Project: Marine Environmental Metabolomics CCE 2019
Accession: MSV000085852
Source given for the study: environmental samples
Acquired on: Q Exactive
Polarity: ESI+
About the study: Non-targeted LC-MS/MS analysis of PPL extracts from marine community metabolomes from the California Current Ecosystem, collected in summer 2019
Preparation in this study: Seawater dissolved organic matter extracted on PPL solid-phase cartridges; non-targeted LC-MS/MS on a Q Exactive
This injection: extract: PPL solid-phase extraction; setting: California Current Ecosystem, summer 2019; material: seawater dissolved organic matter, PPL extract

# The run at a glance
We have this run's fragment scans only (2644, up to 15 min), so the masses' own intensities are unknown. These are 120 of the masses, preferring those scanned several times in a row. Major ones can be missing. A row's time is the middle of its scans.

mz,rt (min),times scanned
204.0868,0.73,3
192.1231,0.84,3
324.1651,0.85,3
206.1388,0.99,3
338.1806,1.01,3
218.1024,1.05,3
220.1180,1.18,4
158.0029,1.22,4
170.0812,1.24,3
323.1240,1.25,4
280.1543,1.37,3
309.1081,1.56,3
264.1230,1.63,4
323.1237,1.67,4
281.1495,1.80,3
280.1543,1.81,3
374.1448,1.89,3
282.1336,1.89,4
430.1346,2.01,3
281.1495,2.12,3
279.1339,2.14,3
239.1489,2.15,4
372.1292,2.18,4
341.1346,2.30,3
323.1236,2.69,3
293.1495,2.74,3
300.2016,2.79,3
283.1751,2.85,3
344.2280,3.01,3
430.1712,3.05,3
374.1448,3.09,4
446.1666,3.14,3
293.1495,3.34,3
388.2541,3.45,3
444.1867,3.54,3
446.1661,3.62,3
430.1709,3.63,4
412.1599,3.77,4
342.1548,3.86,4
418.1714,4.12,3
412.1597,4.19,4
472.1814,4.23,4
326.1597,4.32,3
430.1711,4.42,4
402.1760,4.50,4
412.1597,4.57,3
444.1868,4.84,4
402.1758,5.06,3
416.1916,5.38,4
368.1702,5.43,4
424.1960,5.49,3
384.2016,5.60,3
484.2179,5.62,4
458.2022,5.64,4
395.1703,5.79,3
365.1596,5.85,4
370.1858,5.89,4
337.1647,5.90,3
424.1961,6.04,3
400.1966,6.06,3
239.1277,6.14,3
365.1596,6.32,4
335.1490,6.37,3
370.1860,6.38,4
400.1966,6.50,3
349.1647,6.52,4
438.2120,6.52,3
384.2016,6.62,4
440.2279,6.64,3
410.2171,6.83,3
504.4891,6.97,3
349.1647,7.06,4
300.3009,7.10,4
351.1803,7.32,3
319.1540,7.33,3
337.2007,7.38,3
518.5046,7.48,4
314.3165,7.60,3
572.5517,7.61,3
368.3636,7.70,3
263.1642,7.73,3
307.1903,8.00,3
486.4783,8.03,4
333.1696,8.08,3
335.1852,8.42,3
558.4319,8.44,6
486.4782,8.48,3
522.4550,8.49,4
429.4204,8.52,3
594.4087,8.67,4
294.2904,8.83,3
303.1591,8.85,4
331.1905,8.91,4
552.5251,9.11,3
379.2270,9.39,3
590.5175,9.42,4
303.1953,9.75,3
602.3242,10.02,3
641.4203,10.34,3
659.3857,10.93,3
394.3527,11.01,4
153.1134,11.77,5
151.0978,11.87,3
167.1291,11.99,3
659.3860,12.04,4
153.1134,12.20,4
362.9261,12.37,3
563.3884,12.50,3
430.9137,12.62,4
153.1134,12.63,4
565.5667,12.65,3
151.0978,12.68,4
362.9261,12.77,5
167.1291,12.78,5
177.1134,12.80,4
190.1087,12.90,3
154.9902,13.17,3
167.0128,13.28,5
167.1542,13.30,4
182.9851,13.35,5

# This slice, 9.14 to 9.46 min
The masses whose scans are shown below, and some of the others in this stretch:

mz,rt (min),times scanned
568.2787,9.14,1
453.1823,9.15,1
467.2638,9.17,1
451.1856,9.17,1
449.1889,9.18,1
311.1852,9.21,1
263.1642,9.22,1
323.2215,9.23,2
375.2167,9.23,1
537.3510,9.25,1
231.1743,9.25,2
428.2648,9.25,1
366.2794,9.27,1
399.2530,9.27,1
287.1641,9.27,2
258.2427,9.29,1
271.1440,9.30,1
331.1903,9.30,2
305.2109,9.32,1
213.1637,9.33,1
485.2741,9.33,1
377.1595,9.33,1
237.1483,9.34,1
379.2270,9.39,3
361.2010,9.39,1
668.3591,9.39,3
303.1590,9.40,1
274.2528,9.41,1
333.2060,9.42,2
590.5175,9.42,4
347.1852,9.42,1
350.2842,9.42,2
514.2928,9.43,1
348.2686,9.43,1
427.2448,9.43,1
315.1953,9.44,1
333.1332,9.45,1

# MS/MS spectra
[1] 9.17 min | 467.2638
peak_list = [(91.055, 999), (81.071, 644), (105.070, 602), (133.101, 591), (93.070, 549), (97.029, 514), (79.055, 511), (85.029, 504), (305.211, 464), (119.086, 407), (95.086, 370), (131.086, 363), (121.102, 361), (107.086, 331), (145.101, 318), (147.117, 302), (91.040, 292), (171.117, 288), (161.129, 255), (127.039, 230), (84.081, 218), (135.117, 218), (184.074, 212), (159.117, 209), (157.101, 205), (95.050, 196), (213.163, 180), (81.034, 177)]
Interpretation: Formula only (level 4): ion C25H39O8+; adduct uncertain.
Fragment ions:
- 305.211 C19H29O3+
- 171.117 C13H15+
- 159.117 C12H15+
- 157.101 C12H13+
- 147.117 C11H15+
- 135.117 C10H15+
- 131.086 C10H11+
- 127.039 C6H7O3+
- 119.086 C9H11+
- 107.086 C8H11+
- 105.070 C8H9+
- 97.029 C5H5O2+
- 95.086 C7H11+
- 95.050 C6H7O+
- 93.070 C7H9+
- 91.055 C7H7+
- 91.040 C3H7O3+
- 85.029 C4H5O2+
- 81.071 C6H9+
- 81.034 C5H5O+
- 79.055 C6H7+

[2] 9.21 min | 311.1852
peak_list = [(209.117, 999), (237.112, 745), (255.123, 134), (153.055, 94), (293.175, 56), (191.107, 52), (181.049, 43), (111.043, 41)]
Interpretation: C17H27O5+; most likely C17H26O5 as [M+H]+. No structure assigned.
Fragment ions:
- 293.175 C17H25O4+ (loss of H2O)
- 255.123 C13H19O5+ (loss of C4H8)
- 237.112 C13H17O4+ (loss of C4H10O)
- 209.117 C12H17O3+
- 191.107 C12H15O2+
- 181.049 C9H9O4+
- 153.055 C8H9O3+

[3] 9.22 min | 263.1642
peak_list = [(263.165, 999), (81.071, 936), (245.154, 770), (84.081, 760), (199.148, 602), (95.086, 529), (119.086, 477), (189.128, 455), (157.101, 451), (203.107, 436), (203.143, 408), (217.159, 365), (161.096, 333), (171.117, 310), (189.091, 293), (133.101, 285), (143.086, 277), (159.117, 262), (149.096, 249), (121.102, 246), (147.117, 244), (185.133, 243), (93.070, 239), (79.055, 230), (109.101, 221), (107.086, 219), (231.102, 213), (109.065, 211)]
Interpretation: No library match. No formula scored well. Precursor loses H2O to 245.154, CH2O2 to 217.159, C2H4O2 to 203.143, CH2O2 + H2O to 199.148. Low-mass fragments fit 161.096 C11H13O+, 159.117 C12H15+, 157.101 C12H13+, 149.096 C10H13O+, 147.117 C11H15+, 143.086 C11H11+, 119.086 C9H11+, 109.101 C8H13+, 109.065 C7H9O+, 107.086 C8H11+, 95.086 C7H11+, 93.070 C7H9+, 84.081 C5H10N+, 81.071 C6H9+, 79.055 C6H7+. Commonly read as 84.081 (lysine or pipecolate immonium), though other structures fit.

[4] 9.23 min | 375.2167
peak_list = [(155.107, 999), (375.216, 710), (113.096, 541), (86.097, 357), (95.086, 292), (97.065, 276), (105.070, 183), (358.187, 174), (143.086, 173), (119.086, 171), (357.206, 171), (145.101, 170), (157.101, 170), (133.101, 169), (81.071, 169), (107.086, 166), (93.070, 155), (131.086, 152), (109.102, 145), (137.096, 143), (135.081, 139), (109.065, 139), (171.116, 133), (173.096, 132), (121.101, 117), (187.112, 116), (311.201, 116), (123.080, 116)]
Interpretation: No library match. No formula scored well. Precursor loses CH2O2 + H2O to 311.201. Low-mass fragments fit 173.096 C12H13O+, 157.101 C12H13+, 155.107 C9H15O2+, 143.086 C11H11+, 135.081 C9H11O+, 131.086 C10H11+, 123.080 C8H11O+, 119.086 C9H11+, 113.096 C7H13O+, 109.102 C8H13+, 109.065 C7H9O+, 107.086 C8H11+, 105.070 C8H9+, 97.065 C6H9O+, 95.086 C7H11+, 93.070 C7H9+, 86.097 C5H12N+, 81.071 C6H9+. Commonly read as 86.097 (leucine or isoleucine immonium), though other structures fit.

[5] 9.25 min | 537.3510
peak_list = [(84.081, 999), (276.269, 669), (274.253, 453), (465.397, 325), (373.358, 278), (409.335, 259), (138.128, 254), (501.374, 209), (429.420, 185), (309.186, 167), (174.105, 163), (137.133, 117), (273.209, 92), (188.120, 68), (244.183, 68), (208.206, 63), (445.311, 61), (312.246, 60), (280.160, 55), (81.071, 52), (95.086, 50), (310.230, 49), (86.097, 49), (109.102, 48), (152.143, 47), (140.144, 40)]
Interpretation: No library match. No formula scored well. Low-mass fragments fit 138.128 C9H16N+, 137.133 C10H17+, 95.086 C7H11+, 84.081 C5H10N+, 81.071 C6H9+. Commonly read as 84.081 (lysine or pipecolate immonium), though other structures fit.

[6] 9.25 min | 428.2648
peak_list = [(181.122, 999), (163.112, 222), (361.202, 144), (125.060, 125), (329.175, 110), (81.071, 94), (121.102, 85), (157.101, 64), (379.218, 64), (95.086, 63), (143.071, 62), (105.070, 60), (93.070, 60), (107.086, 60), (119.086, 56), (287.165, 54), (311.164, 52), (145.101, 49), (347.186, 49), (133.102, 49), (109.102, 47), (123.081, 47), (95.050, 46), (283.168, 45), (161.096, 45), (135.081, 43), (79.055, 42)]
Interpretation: C22H38NO7+; most likely C22H34O7 as [M+NH4]+. No structure assigned.
Fragment ions:
- 361.202 C21H29O5+
- 347.186 C20H27O5+
- 311.164 C20H23O3+
- 181.122 C11H17O2+
- 163.112 C11H15O+
- 161.096 C11H13O+
- 157.101 C12H13+
- 143.071 C7H11O3+
- 135.081 C9H11O+
- 125.060 C7H9O2+
- 123.081 C8H11O+
- 119.086 C9H11+
- 109.102 C8H13+
- 107.086 C8H11+
- 105.070 C8H9+
- 95.086 C7H11+
- 95.050 C6H7O+
- 93.070 C7H9+
- 81.071 C6H9+
- 79.055 C6H7+

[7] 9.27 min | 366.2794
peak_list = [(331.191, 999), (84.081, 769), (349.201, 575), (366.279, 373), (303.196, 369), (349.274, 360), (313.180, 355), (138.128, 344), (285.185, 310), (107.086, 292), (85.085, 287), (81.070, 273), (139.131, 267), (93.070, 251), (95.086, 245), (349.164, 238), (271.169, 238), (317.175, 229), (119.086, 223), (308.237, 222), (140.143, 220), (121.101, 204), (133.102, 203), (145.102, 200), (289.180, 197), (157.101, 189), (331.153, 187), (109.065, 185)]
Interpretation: C25H36NO+; most likely C25H35NO as [M+H]+. No structure assigned.

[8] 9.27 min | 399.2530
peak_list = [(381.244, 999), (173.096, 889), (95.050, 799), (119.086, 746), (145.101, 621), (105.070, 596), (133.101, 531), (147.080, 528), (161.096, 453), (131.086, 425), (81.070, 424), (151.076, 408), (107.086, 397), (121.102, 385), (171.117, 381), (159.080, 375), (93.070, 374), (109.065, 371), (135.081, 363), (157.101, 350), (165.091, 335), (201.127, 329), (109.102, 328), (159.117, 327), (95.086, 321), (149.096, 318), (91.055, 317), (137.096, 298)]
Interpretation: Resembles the [M+H]+ spectrum of terpestacin (CC1=CCC2(C)C(=O)C(=O)C(=C(C)CO)C2CCC(C)C(O)CCC(C)=CCC1, m/z 403.2843); the precursor differs by -H4. Ion C25H35O4+, neutral C25H34O4. The scaffold is a hypothesis.
Fragment ions:
- 381.244 C25H33O3+ (loss of H2O)
- 201.127 C14H17O+
- 173.096 C12H13O+
- 171.117 C13H15+
- 161.096 C11H13O+
- 159.117 C12H15+
- 159.080 C11H11O+
- 157.101 C12H13+
- 151.076 C9H11O2+
- 149.096 C10H13O+
- 137.096 C9H13O+
- 135.081 C9H11O+
- 131.086 C10H11+
- 119.086 C9H11+
- 109.102 C8H13+
- 107.086 C8H11+
- 105.070 C8H9+
- 95.086 C7H11+
- 93.070 C7H9+
- 91.055 C7H7+
- 81.070 C6H9+

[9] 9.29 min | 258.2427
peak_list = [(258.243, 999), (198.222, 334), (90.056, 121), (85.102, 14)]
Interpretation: C15H32NO2+; most likely C15H31NO2 as [M+H]+. No structure assigned. Likely class: Carboxylic acids and derivatives.
Chance of each structure for C15H31NO2 [M+H]+:
- 3-(dodecylamino)propanoic acid, CCCCCCCCCCCCNCCC(=O)O, p=23%
- something else, p=77%
Fragment ions:
- 258.243 precursor
- 198.222 C13H28N+ (loss of C2H4O2)
- 90.056 C3H8NO2+
- 85.102 C6H13+

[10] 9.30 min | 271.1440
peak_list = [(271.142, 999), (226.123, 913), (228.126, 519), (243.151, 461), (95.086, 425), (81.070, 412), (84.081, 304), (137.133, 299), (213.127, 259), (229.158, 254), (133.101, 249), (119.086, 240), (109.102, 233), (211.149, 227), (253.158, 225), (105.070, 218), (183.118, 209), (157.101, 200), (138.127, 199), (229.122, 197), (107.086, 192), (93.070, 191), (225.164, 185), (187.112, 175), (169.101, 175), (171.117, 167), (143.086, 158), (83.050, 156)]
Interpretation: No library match. No formula scored well. Precursor loses CH3NO to 226.123. Low-mass fragments fit 171.117 C13H15+, 157.101 C12H13+, 143.086 C11H11+, 137.133 C10H17+, 119.086 C9H11+, 109.102 C8H13+, 107.086 C8H11+, 105.070 C8H9+, 95.086 C7H11+, 93.070 C7H9+, 84.081 C5H10N+, 81.070 C6H9+. Commonly read as 84.081 (lysine or pipecolate immonium), though other structures fit.

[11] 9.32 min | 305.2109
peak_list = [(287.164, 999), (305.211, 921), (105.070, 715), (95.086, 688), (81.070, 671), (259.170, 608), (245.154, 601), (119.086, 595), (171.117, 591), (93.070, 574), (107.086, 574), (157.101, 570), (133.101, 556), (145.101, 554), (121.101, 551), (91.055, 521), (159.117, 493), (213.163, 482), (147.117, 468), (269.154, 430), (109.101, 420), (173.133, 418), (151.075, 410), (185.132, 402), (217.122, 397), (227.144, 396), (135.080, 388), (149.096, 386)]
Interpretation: Composition C19H29O3+; not identified further.
Fragment ions:
- 305.211 precursor
- 259.170 C17H23O2+ (loss of C2H6O)
- 245.154 C16H21O2+ (loss of C3H8O)
- 227.144 C16H19O+
- 217.122 C14H17O2+ (loss of C5H12O)
- 185.132 C14H17+
- 173.133 C13H17+
- 171.117 C13H15+
- 159.117 C12H15+
- 157.101 C12H13+
- 151.075 C9H11O2+
- 149.096 C10H13O+
- 147.117 C11H15+
- 135.080 C9H11O+
- 119.086 C9H11+
- 109.101 C8H13+
- 107.086 C8H11+
- 105.070 C8H9+
- 95.086 C7H11+
- 93.070 C7H9+
- 91.055 C7H7+
- 81.070 C6H9+

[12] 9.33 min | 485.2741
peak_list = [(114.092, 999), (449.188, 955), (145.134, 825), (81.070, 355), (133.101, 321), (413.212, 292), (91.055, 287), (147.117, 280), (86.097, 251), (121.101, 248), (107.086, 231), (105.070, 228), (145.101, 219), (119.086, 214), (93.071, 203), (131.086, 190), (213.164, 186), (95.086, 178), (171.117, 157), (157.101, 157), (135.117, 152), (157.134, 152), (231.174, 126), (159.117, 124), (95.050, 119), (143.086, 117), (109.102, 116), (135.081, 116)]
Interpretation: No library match. No formula scored well. Low-mass fragments fit 159.117 C12H15+, 157.134 C8H17N2O+, 147.117 C11H15+, 145.134 C7H17N2O+, 143.086 C11H11+, 135.117 C10H15+, 135.081 C9H11O+, 131.086 C10H11+, 119.086 C9H11+, 114.092 C6H12NO+, 109.102 C8H13+, 107.086 C8H11+, 105.070 C8H9+, 95.086 C7H11+, 95.050 C6H7O+, 93.071 C7H9+, 91.055 C7H7+, 86.097 C5H12N+, 81.070 C6H9+. Commonly read as 91.055 (benzyl or tropylium), 86.097 (leucine or isoleucine immonium), though other structures fit.

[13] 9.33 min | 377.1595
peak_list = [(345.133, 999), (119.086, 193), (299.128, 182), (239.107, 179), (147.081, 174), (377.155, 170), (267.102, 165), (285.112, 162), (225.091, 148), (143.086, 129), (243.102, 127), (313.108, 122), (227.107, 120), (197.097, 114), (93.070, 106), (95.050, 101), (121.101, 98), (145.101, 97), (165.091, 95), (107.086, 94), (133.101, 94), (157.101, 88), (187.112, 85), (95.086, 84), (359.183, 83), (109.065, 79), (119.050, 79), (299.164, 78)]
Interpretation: C20H25O7+; most likely C20H24O7 as [M+H]+. No structure assigned.
Fragment ions:
- 313.108 C18H17O5+
- 299.128 C18H19O4+ (loss of C2H6O3)
- 285.112 C17H17O4+ (loss of C3H8O3)
- 267.102 C17H15O3+
- 243.102 C15H15O3+
- 239.107 C16H15O2+
- 227.107 C15H15O2+
- 225.091 C15H13O2+
- 197.097 C14H13O+
- 187.112 C13H15O+
- 165.091 C10H13O2+
- 157.101 C12H13+
- 147.081 C10H11O+
- 143.086 C11H11+
- 119.086 C9H11+
- 119.050 C8H7O+
- 109.065 C7H9O+
- 107.086 C8H11+
- 95.086 C7H11+
- 95.050 C6H7O+
- 93.070 C7H9+

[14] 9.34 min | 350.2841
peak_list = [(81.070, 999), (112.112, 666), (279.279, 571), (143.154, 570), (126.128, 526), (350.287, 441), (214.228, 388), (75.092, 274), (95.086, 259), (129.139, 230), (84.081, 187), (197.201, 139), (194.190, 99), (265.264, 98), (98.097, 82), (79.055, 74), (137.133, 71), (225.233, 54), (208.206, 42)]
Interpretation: Ion formula probably C25H36N+.
Chance of each structure for C25H35N [M+H]+:
- CC1=C2CC34CCC(C)C2(CC1)C3(C)CC#CCC1CCCC12CN2C4, p=31%
- CC1CCC2(C)C(=CCC3C2CCC2(C)C(c4cccnc4)CCC32)C1, p=5%
- something else, p=64%
Fragment ions:
- 350.287 precursor
- 208.206 C14H26N+
- 194.190 C13H24N+
- 137.133 C10H17+
- 126.128 C8H16N+
- 112.112 C7H14N+
- 98.097 C6H12N+
- 95.086 C7H11+
- 84.081 C5H10N+
- 81.070 C6H9+
- 79.055 C6H7+

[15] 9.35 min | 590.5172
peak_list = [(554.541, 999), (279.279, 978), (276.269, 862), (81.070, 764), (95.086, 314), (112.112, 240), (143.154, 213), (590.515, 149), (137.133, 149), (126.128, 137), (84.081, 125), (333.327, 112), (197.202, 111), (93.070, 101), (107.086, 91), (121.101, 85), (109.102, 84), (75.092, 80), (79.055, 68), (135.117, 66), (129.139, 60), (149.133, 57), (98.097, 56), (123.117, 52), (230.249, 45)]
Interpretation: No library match. No formula scored well. Low-mass fragments fit 149.133 C11H17+, 143.154 C8H19N2+, 137.133 C10H17+, 135.117 C10H15+, 129.139 C7H17N2+, 126.128 C8H16N+, 123.117 C9H15+, 112.112 C7H14N+, 109.102 C8H13+, 107.086 C8H11+, 98.097 C6H12N+, 95.086 C7H11+, 93.070 C7H9+, 84.081 C5H10N+, 81.070 C6H9+, 79.055 C6H7+, 75.092 C3H11N2+.

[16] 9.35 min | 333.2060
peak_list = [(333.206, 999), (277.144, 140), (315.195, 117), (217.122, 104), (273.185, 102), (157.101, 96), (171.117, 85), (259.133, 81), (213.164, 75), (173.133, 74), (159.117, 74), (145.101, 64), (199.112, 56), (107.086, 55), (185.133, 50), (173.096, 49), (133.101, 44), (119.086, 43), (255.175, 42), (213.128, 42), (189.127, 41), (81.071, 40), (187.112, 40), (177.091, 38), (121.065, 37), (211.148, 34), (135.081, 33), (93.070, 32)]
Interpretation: C20H29O4+; most likely C20H28O4 as [M+H]+. No structure assigned.
Fragment ions:
- 333.206 precursor
- 277.144 C16H21O4+ (loss of C4H8)
- 259.133 C16H19O3+ (loss of C4H10O)
- 255.175 C18H23O+ (loss of C2H6O3)
- 217.122 C14H17O2+
- 213.164 C16H21+
- 213.128 C15H17O+
- 211.148 C16H19+
- 199.112 C14H15O+
- 189.127 C13H17O+
- 187.112 C13H15O+
- 185.133 C14H17+
- 177.091 C11H13O2+
- 173.133 C13H17+
- 173.096 C12H13O+
- 171.117 C13H15+
- 159.117 C12H15+
- 157.101 C12H13+
- 135.081 C9H11O+
- 121.065 C8H9O+
- 119.086 C9H11+
- 107.086 C8H11+
- 93.070 C7H9+
- 81.071 C6H9+

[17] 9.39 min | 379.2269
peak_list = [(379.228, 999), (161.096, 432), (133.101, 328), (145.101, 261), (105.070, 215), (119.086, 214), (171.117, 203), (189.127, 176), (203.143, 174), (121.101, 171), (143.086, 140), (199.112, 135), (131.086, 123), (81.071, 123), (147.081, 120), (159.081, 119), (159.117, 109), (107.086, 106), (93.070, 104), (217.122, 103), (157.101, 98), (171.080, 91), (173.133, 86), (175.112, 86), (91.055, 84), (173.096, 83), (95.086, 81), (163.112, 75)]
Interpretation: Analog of 4-Androsten-11beta-ol-3,17-dione (CC12CC(O)C3C(CCC4=CC(=O)CCC43C)C1CCC2=O); mass difference +76.0313, +C6H4. That gives C25H30O3 ([M+H]+). The formula is firmer than the structure.
Fragment ions:
- 379.228 precursor
- 199.112 C14H15O+
- 189.127 C13H17O+
- 175.112 C12H15O+
- 173.096 C12H13O+
- 171.117 C13H15+
- 171.080 C12H11O+
- 163.112 C11H15O+
- 161.096 C11H13O+
- 159.117 C12H15+
- 159.081 C11H11O+
- 157.101 C12H13+
- 147.081 C10H11O+
- 143.086 C11H11+
- 131.086 C10H11+
- 119.086 C9H11+
- 107.086 C8H11+
- 105.070 C8H9+
- 95.086 C7H11+
- 93.070 C7H9+
- 91.055 C7H7+
- 81.071 C6H9+

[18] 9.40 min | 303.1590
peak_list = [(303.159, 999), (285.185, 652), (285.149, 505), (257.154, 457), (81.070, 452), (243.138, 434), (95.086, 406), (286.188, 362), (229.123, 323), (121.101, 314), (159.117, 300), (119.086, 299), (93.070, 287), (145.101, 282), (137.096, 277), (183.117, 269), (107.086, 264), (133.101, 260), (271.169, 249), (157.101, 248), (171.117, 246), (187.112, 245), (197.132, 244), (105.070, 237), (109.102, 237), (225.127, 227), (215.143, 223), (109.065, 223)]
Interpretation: Composition C18H23O4+; not identified further.
Fragment ions:
- 303.159 precursor
- 285.149 C18H21O3+ (loss of H2O)
- 257.154 C17H21O2+ (loss of CH2O2)
- 243.138 C16H19O2+ (loss of C2H4O2)
- 229.123 C15H17O2+ (loss of C3H6O2)
- 225.127 C16H17O+ (loss of C2H6O3)
- 215.143 C15H19O+ (loss of C3H4O3)
- 197.132 C15H17+
- 187.112 C13H15O+
- 183.117 C14H15+
- 171.117 C13H15+
- 159.117 C12H15+
- 157.101 C12H13+
- 137.096 C9H13O+
- 119.086 C9H11+
- 109.102 C8H13+
- 109.065 C7H9O+
- 107.086 C8H11+
- 105.070 C8H9+
- 95.086 C7H11+
- 93.070 C7H9+
- 81.070 C6H9+

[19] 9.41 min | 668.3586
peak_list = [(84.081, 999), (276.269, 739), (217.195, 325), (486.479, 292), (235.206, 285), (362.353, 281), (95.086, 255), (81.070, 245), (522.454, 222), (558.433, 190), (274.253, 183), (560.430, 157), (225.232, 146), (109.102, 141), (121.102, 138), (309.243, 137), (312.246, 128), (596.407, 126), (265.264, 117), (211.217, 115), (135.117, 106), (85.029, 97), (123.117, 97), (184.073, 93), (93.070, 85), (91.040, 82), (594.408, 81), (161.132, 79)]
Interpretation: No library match. No formula scored well. Low-mass fragments fit 135.117 C10H15+, 123.117 C9H15+, 109.102 C8H13+, 95.086 C7H11+, 93.070 C7H9+, 91.040 C3H7O3+, 85.029 C4H5O2+, 84.081 C5H10N+, 81.070 C6H9+. Commonly read as 84.081 (lysine or pipecolate immonium), though other structures fit.

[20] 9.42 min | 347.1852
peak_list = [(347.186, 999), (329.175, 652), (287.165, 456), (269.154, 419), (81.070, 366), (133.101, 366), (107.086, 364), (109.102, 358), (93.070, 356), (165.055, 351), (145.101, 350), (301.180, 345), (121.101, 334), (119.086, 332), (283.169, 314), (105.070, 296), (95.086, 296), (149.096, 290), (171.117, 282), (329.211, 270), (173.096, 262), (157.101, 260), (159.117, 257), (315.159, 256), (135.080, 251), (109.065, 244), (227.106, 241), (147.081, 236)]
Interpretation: C20H27O5+; most likely C20H26O5 as [M+H]+. No structure assigned.
Fragment ions:
- 347.186 precursor
- 315.159 C19H23O4+ (loss of CH4O)
- 301.180 C19H25O3+ (loss of CH2O2)
- 287.165 C18H23O3+ (loss of C2H4O2)
- 283.169 C19H23O2+ (loss of CH2O2 + H2O)
- 269.154 C18H21O2+ (loss of C2H6O3)
- 227.106 C15H15O2+
- 173.096 C12H13O+
- 171.117 C13H15+
- 165.055 C9H9O3+
- 159.117 C12H15+
- 157.101 C12H13+
- 149.096 C10H13O+
- 147.081 C10H11O+
- 135.080 C9H11O+
- 119.086 C9H11+
- 109.102 C8H13+
- 109.065 C7H9O+
- 107.086 C8H11+
- 105.070 C8H9+
- 95.086 C7H11+
- 93.070 C7H9+
- 81.070 C6H9+

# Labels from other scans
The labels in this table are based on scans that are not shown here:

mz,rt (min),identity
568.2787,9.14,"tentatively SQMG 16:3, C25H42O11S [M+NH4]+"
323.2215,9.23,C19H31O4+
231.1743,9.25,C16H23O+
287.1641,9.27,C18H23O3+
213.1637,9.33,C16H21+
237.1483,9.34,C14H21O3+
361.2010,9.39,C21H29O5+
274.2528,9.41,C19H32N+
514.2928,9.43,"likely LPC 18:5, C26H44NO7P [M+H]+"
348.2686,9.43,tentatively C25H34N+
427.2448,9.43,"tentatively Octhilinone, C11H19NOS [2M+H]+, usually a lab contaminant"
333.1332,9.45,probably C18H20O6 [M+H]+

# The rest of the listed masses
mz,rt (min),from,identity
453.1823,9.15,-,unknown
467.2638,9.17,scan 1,C25H39O8+
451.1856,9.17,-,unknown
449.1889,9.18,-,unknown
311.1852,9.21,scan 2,probably C17H26O5 [M+H]+
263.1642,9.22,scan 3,unknown
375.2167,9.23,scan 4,unknown
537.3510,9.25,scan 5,unknown
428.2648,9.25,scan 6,probably C22H34O7 [M+NH4]+
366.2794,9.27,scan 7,probably C25H35NO [M+H]+
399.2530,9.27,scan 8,probably C25H34O4 [M+H]+
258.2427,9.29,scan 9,probably C15H31NO2 [M+H]+
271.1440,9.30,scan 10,unknown
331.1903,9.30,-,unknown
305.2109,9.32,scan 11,C19H29O3+
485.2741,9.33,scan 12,unknown
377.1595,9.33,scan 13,probably C20H24O7 [M+H]+
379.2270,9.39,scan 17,probably C25H30O3 [M+H]+
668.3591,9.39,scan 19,unknown
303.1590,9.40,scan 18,C18H23O4+
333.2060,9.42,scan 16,probably C20H28O4 [M+H]+
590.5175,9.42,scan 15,unknown
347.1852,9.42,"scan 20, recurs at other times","probably C20H26O5 [M+H]+ (perhaps background, or a peak's tail)"
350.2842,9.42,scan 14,tentatively C25H36N+
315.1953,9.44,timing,probably [M+H-H2O]+ of the molecule that gives 333.2060 (C20H28O4)

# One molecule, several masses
- At 9.42 min, 2 masses probably come from one molecule, C20H28O4: 333.2060 [M+H]+ and 315.1953 [M+H-H2O]+.